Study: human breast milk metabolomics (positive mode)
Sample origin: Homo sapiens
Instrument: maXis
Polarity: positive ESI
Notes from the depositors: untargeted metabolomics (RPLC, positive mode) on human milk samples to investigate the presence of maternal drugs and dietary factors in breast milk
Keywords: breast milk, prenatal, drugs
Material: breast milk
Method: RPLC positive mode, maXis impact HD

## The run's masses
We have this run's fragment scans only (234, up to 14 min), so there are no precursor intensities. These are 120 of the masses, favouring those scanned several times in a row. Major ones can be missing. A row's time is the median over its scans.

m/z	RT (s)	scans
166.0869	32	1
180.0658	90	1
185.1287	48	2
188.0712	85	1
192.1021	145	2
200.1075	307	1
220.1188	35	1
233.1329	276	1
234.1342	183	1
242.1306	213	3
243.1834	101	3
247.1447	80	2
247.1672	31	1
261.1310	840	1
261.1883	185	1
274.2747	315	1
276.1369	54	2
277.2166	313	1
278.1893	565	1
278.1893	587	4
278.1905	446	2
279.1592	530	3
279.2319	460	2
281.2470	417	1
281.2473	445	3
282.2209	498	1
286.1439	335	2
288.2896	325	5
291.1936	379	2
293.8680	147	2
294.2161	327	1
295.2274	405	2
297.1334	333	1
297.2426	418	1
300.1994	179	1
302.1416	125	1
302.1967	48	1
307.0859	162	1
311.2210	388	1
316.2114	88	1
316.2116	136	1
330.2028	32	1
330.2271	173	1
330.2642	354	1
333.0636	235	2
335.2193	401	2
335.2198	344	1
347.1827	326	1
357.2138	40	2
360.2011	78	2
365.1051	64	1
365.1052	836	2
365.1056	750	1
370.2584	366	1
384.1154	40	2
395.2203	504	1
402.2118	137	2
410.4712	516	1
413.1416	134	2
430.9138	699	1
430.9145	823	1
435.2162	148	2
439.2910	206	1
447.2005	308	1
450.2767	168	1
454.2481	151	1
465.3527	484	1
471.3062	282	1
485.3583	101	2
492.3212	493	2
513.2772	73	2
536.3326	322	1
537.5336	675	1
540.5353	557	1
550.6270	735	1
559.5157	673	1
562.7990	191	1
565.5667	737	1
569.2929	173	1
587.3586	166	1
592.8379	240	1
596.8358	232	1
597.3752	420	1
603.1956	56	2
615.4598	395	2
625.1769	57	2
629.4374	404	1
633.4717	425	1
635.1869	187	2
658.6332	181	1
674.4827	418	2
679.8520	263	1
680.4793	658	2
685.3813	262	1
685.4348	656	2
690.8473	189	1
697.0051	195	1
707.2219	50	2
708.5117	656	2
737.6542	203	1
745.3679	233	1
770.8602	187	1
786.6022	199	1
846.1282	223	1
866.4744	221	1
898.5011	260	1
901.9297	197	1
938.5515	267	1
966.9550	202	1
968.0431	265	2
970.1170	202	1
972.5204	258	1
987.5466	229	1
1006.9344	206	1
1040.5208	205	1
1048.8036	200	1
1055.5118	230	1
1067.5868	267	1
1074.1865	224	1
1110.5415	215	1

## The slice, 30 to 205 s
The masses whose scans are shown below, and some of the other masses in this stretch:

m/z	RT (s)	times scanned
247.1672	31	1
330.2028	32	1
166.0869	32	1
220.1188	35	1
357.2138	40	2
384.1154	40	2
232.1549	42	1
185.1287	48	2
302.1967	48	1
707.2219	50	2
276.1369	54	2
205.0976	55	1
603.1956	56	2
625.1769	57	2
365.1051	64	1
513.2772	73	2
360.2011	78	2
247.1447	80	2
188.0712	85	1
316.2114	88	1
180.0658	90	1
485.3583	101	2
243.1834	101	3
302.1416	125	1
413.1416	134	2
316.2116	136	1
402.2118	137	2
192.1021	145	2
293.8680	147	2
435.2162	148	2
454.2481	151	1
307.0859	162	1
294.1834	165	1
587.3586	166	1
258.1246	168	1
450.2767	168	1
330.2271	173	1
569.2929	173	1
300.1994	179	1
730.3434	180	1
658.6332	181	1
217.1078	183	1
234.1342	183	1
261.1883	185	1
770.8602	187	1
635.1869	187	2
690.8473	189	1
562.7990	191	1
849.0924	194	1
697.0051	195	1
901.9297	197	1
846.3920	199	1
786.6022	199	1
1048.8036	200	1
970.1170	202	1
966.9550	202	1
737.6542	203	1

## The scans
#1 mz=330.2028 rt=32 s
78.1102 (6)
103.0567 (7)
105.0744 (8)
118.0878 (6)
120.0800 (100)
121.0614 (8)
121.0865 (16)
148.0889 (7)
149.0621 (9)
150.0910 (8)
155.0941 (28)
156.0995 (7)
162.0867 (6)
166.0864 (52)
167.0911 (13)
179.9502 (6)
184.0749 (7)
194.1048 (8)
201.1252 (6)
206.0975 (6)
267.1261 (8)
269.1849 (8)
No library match. Candidate ion formulas, none certain: C15H28N3O5+ 0.14. Low-mass fragments fit 118.0878 C5H12NO2+.

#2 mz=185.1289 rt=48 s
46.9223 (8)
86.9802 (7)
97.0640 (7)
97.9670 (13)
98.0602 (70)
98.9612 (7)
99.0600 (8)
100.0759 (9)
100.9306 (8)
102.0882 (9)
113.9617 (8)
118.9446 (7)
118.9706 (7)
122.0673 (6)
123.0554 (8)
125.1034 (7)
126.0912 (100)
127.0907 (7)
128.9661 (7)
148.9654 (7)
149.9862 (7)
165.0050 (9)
[M+H]+ of C9H16N2O2; best candidate, uncertain: N-[3-(2-oxopyrrolidin-1-yl)propyl]acetamide, CC(=O)NCCCN1CCCC1=O. Estimated probability 0.56.
Structure candidates for C9H16N2O2 [M+H]+, most likely first: 56% N-[3-(2-oxopyrrolidin-1-yl)propyl]acetamide, CC(=O)NCCCN1CCCC1=O | 44% not listed

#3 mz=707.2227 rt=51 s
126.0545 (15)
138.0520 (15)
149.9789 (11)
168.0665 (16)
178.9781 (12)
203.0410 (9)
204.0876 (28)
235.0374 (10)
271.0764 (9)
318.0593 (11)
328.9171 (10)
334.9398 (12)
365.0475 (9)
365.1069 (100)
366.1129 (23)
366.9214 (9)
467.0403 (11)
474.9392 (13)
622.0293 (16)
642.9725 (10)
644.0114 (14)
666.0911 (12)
Best ion formula, uncertain: C24H44NaO22+. A better scan would help confirm this. Estimated probability 0.78.

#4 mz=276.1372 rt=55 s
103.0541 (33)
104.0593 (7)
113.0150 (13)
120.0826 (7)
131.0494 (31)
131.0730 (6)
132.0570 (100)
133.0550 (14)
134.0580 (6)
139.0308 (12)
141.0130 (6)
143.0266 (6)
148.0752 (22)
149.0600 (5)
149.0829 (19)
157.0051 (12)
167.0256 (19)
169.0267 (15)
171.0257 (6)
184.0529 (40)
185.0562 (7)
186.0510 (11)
Reads as calcium adduct ion (CaC10H24N2O4+). Estimated probability 0.52.

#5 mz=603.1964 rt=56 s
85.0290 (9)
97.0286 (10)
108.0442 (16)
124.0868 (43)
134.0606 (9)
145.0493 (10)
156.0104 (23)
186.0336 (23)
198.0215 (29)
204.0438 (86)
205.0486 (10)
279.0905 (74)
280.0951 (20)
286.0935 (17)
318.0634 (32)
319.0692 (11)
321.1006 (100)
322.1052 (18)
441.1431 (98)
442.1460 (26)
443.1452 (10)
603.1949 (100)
Tentatively Cc1cc(C)nc(NS(=O)(=O)c2ccc(NC3OC(CO)C(OC4OC(CO)C(O)C(O)C4O)C(O)C3O)cc2)n1 or a related isomer (C24H34N4O12S, [M+H]+). Estimated probability 0.63.

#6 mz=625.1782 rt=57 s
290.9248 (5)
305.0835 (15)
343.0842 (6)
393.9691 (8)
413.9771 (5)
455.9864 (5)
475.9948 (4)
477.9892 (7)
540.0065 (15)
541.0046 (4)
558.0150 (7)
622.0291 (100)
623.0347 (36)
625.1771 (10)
Elutes with scan 5, and together they fit one molecule, C24H34N4O12S, as [M+H]+ there and [M+Na]+ here. Without that clue: Assigned ions: 343.0842 C18H15O7+, 305.0835 C19H13O4+. Composition C28H33O16+; not identified further. Much of the strong signal is not assigned to this ion.

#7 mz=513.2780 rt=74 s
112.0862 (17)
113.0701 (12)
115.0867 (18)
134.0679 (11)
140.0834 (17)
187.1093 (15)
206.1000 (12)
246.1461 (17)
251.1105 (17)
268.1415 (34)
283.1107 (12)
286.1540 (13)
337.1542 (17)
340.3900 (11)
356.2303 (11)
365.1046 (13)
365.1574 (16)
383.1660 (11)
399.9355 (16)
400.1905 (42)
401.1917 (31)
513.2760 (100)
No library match. No formula scored well. Low-mass fragments fit 115.0867 C5H11N2O+.

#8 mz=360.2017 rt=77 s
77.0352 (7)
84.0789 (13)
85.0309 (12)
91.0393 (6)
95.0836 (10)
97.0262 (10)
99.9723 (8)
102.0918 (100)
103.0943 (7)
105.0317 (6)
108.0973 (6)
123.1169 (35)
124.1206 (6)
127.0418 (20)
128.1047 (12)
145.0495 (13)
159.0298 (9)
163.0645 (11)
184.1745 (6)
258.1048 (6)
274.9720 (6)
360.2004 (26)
Best ion formula, uncertain: C17H30NO7+. The call may need more than this one scan. Estimated probability 0.61.

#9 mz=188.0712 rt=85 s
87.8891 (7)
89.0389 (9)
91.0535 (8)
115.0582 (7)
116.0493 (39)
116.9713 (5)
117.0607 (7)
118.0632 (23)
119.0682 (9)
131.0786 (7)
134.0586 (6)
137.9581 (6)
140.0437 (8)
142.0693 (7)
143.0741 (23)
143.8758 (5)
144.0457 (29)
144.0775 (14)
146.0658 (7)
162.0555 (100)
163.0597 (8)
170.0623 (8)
Composition C11H10NO2+; not identified further. Estimated probability 0.94. Class: Indoles and derivatives. A better scan would help confirm this.

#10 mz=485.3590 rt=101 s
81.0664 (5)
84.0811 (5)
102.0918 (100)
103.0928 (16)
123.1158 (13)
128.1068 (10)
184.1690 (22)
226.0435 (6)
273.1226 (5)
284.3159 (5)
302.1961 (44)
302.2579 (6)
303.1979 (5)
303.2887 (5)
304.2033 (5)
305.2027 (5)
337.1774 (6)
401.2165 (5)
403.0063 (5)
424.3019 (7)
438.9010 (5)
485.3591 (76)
Assigned product ions: 302.1961 C15H28NO5+, 184.1690 C11H22NO+, 102.0918 C5H12NO+. Best ion formula, uncertain: C26H49N2O6+. Estimated probability 0.66.
Structure candidates for C26H48N2O6 [M+H]+, most likely first: 23% CC1(C)CC(OC(=O)CCC(=O)OC2CC(C)(C)N(CCO)C(C)(C)C2)CC(C)(C)N1CCO | 13% CCON1C(C)(C)CC(OC(=O)CCC(=O)OC2CC(C)(C)N(OCC)C(C)(C)C2)CC1(C)C | 9% CC(O)N1C(C)(C)CC(OC(=O)CCC(=O)OC2CC(C)(C)N(C(C)O)C(C)(C)C2)CC1(C)C | 55% not listed

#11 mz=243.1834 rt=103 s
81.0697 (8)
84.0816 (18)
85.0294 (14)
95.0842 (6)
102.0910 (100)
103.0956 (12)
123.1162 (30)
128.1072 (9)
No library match. No formula scored well. Low-mass fragments fit 84.0816 C5H10N+. Possible markers: 84.0816 (lysine or pipecolate immonium).

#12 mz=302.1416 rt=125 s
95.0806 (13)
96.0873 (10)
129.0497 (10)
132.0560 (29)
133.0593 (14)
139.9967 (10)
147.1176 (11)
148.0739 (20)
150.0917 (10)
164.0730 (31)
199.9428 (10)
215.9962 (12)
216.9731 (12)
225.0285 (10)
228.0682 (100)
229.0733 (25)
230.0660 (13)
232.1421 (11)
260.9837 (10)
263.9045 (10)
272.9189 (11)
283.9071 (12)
[M+H]+ of C14H23NO4S, probably Sulfonterol, CC(C)(C)NCC(O)c1ccc(O)c(CS(C)(=O)=O)c1. Estimated probability 0.81.
Structure candidates for C14H23NO4S [M+H]+, most likely first: 81% Sulfonterol, CC(C)(C)NCC(O)c1ccc(O)c(CS(C)(=O)=O)c1 | 19% not listed

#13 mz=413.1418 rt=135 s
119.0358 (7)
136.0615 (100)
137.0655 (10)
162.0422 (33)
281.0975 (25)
[M+H]+ of C15H20N6O8, probably N6-Threonylcarbamoyladenosine, CC(O)C(NC(=O)Nc1ncnc2c1ncn2C1OC(CO)C(O)C1O)C(=O)O. Estimated probability 0.78. Class: Purine nucleosides.
Structure candidates for C15H20N6O8 [M+H]+, most likely first: 78% N6-Threonylcarbamoyladenosine, CC(O)C(NC(=O)Nc1ncnc2c1ncn2C1OC(CO)C(O)C1O)C(=O)O | 5% CC(O)C(NC(=O)N(c1ncnc2nc[nH]c12)C1OC(CO)C(O)C1O)C(=O)O | 17% not listed

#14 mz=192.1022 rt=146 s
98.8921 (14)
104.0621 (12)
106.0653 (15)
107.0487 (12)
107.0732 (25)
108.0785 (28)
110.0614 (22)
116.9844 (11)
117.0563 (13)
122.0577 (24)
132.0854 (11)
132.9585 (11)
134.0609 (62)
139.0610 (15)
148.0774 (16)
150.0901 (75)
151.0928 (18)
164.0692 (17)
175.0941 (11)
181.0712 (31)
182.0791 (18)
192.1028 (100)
Composition C11H14NO2+; not identified further.

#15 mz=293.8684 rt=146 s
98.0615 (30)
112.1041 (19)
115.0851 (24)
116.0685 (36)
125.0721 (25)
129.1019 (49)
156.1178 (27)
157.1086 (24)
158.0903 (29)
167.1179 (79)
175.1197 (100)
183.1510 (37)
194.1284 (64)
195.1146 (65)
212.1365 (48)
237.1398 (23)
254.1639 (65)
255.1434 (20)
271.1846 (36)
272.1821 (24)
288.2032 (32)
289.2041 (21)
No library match. No formula scored well.

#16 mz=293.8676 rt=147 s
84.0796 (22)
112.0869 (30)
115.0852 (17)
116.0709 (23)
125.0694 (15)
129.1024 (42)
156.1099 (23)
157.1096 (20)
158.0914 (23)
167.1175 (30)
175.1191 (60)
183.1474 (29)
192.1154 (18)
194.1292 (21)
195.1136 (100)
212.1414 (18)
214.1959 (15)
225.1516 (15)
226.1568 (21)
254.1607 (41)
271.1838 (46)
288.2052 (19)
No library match. No formula scored well. Low-mass fragments fit 84.0796 C5H10N+. Possible markers: 84.0796 (lysine or pipecolate immonium).

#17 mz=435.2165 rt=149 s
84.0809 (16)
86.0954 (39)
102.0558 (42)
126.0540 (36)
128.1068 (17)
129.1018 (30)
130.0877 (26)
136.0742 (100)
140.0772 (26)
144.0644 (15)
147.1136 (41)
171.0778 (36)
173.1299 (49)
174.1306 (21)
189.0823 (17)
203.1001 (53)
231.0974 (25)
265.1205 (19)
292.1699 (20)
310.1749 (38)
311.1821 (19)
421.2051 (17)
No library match. No formula scored well. Low-mass fragments fit 102.0558 C4H8NO2+, 86.0954 C5H12N+, 84.0809 C5H10N+. Possible markers: 86.0954 (leucine or isoleucine immonium), 84.0809 (lysine or pipecolate immonium).

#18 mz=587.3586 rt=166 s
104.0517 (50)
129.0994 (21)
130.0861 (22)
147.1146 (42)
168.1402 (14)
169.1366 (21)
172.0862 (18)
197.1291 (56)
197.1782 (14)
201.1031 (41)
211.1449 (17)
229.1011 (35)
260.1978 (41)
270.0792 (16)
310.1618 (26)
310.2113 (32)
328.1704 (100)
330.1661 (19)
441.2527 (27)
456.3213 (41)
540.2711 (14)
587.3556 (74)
Tentatively CSCCC(NC(=O)C1CCCN1C(=O)C(N)C(C)C)C(=O)NC(CC(C)C)C(=O)NC(CCCCN)C(=O)O or a related isomer (C27H50N6O6S, [M+H]+). Estimated probability 0.50.
Structure candidates for C27H50N6O6S [M+H]+, most likely first: 40% CSCCC(NC(=O)C1CCCN1C(=O)C(N)C(C)C)C(=O)NC(CC(C)C)C(=O)NC(CCCCN)C(=O)O | 3% CSCCC(NC(=O)C1CCCN1C(=O)C(N)C(C)C)C(=O)NC(CCCCN)C(=O)NC(CC(C)C)C(=O)O (in silico) | 57% not listed

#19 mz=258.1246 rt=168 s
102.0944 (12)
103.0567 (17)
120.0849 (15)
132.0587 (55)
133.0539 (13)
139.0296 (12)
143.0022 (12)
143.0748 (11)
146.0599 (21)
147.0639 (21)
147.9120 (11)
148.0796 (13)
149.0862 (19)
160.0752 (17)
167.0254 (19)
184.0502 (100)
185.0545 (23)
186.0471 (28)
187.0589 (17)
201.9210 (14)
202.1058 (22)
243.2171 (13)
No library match. Candidate ion formulas, none certain: C14H16N3O2+ 0.18.

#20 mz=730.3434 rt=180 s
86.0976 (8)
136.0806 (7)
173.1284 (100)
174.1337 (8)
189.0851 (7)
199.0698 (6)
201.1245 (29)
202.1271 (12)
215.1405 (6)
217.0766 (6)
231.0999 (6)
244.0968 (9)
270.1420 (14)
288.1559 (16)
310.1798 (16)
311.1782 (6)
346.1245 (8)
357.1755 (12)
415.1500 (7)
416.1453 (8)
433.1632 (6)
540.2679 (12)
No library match. No formula scored well. Low-mass fragments fit 86.0976 C5H12N+.

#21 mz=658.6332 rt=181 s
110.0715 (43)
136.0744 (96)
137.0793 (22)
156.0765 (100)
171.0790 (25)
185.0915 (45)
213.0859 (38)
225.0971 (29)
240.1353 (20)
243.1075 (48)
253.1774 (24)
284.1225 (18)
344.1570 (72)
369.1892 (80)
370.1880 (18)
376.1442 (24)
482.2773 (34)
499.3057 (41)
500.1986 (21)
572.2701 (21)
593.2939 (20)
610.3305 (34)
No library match. No formula scored well.

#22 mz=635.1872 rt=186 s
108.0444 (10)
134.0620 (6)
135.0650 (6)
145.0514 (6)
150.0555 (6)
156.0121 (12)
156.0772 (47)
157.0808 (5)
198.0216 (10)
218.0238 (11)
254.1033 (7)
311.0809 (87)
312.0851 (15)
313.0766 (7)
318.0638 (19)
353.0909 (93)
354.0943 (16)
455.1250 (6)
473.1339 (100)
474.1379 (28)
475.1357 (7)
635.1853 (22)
Assigned ions: 156.0772 C6H10N3O2+, 156.0121 C6H6NO2S+. Likely COc1cc(NS(=O)(=O)c2ccc(NC3OC(CO)C(OC4OC(CO)C(O)C(O)C4O)C(O)C3O)cc2)nc(OC)n1 or a close isomer (C24H34N4O14S, [M+H]+). Estimated probability 0.74.

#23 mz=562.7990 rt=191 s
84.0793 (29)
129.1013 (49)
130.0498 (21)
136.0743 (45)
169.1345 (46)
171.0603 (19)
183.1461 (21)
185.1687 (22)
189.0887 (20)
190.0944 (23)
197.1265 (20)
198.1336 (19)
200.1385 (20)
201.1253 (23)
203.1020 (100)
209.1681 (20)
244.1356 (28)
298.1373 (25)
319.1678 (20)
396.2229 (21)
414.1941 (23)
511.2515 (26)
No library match. No formula scored well. Low-mass fragments fit 84.0793 C5H10N+. Possible markers: 84.0793 (lysine or pipecolate immonium).

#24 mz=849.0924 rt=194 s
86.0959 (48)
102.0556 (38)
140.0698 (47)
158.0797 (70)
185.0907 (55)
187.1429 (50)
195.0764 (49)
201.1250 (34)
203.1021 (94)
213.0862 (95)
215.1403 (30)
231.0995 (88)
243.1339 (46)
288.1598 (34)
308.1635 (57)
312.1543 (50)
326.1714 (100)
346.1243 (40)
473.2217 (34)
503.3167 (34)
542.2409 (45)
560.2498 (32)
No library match. No formula scored well. Low-mass fragments fit 102.0556 C4H8NO2+, 86.0959 C5H12N+. Possible markers: 86.0959 (leucine or isoleucine immonium).

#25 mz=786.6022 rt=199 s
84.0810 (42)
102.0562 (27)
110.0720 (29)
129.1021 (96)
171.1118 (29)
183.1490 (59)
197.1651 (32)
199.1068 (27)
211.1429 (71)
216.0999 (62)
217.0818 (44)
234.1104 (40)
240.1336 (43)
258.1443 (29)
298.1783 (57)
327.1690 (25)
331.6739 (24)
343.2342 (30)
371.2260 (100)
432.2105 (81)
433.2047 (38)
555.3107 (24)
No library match. No formula scored well. Low-mass fragments fit 102.0562 C4H8NO2+, 84.0810 C5H10N+. Possible markers: 84.0810 (lysine or pipecolate immonium).

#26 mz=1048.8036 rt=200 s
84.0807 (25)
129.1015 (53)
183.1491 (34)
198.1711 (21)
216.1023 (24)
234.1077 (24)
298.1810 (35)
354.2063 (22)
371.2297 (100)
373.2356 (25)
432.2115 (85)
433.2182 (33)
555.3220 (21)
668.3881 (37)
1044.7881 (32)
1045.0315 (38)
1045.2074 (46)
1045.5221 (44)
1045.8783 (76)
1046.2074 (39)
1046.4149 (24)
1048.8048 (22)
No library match. No formula scored well. Low-mass fragments fit 84.0807 C5H10N+. Possible markers: 84.0807 (lysine or pipecolate immonium).

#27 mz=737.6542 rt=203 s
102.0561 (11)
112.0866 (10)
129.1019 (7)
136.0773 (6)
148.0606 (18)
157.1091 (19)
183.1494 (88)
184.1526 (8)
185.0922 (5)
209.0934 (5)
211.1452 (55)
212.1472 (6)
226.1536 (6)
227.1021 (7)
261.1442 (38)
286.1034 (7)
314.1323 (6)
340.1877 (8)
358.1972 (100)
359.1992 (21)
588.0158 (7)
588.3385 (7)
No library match. No formula scored well. Low-mass fragments fit 102.0561 C4H8NO2+.

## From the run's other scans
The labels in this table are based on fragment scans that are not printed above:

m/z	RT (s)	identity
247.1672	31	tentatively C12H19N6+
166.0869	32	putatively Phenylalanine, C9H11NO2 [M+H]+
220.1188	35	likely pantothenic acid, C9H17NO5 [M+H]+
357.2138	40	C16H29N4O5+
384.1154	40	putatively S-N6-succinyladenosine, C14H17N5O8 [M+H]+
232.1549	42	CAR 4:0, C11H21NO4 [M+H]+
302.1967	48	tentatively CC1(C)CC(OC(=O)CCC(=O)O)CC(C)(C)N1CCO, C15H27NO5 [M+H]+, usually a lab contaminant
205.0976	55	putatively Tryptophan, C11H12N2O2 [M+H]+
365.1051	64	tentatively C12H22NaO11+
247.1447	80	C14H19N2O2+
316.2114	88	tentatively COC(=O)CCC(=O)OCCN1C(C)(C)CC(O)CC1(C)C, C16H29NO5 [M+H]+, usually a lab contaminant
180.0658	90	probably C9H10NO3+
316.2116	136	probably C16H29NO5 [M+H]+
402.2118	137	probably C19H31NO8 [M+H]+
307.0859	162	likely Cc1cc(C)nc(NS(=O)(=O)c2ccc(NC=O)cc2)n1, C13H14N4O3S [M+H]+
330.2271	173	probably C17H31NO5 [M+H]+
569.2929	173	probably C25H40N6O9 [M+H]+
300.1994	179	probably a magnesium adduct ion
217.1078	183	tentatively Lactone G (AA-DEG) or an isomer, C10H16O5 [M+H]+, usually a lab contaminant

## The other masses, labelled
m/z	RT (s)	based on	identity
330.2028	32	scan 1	unknown
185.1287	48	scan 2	tentatively N-[3-(2-oxopyrrolidin-1-yl)propyl]acetamide, C9H16N2O2 [M+H]+
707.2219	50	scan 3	tentatively C24H44NaO22+
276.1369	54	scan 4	probably a calcium adduct ion
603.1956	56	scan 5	tentatively Cc1cc(C)nc(NS(=O)(=O)c2ccc(NC3OC(CO)C(OC4OC(CO)C(O)C(O)C4O)C(O)C3O)cc2)n1 or an isomer, C24H34N4O12S [M+H]+
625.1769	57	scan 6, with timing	probably C28H33O16+ (the spectrum may be mixed), though it may just be [M+Na]+ of the molecule that gives 603.1956 (C24H34N4O12S)
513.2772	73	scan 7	unknown
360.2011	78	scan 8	tentatively C17H30NO7+
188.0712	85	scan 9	probably C11H10NO2+
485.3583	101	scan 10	tentatively C26H49N2O6+
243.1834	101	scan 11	unknown
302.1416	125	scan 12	likely Sulfonterol, C14H23NO4S [M+H]+
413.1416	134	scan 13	likely N6-Threonylcarbamoyladenosine, C15H20N6O8 [M+H]+
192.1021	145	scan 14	probably C11H14NO2+
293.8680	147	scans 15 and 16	unknown
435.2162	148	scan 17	unknown
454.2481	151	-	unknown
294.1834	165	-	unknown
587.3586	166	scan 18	tentatively CSCCC(NC(=O)C1CCCN1C(=O)C(N)C(C)C)C(=O)NC(CC(C)C)C(=O)NC(CCCCN)C(=O)O or an isomer, C27H50N6O6S [M+H]+
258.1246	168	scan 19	unknown
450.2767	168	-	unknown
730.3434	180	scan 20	unknown
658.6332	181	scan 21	unknown
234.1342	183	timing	probably [M+NH4]+ of the molecule that gives 217.1078 (tentatively Lactone G (AA-DEG) or an isomer), usually a lab contaminant
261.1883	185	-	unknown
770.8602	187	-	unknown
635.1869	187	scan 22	likely COc1cc(NS(=O)(=O)c2ccc(NC3OC(CO)C(OC4OC(CO)C(O)C(O)C4O)C(O)C3O)cc2)nc(OC)n1 or an isomer, C24H34N4O14S [M+H]+
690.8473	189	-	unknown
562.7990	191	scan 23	unknown
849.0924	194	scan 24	unknown
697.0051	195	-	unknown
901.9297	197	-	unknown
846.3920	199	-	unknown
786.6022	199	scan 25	unknown
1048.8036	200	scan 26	unknown
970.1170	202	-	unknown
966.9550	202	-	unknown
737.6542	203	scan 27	unknown

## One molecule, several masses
- At 183 s, 2 masses probably come from one molecule, tentatively Lactone G (AA-DEG) or an isomer (C10H16O5), usually a lab contaminant: 217.1078 [M+H]+ and 234.1342 [M+NH4]+.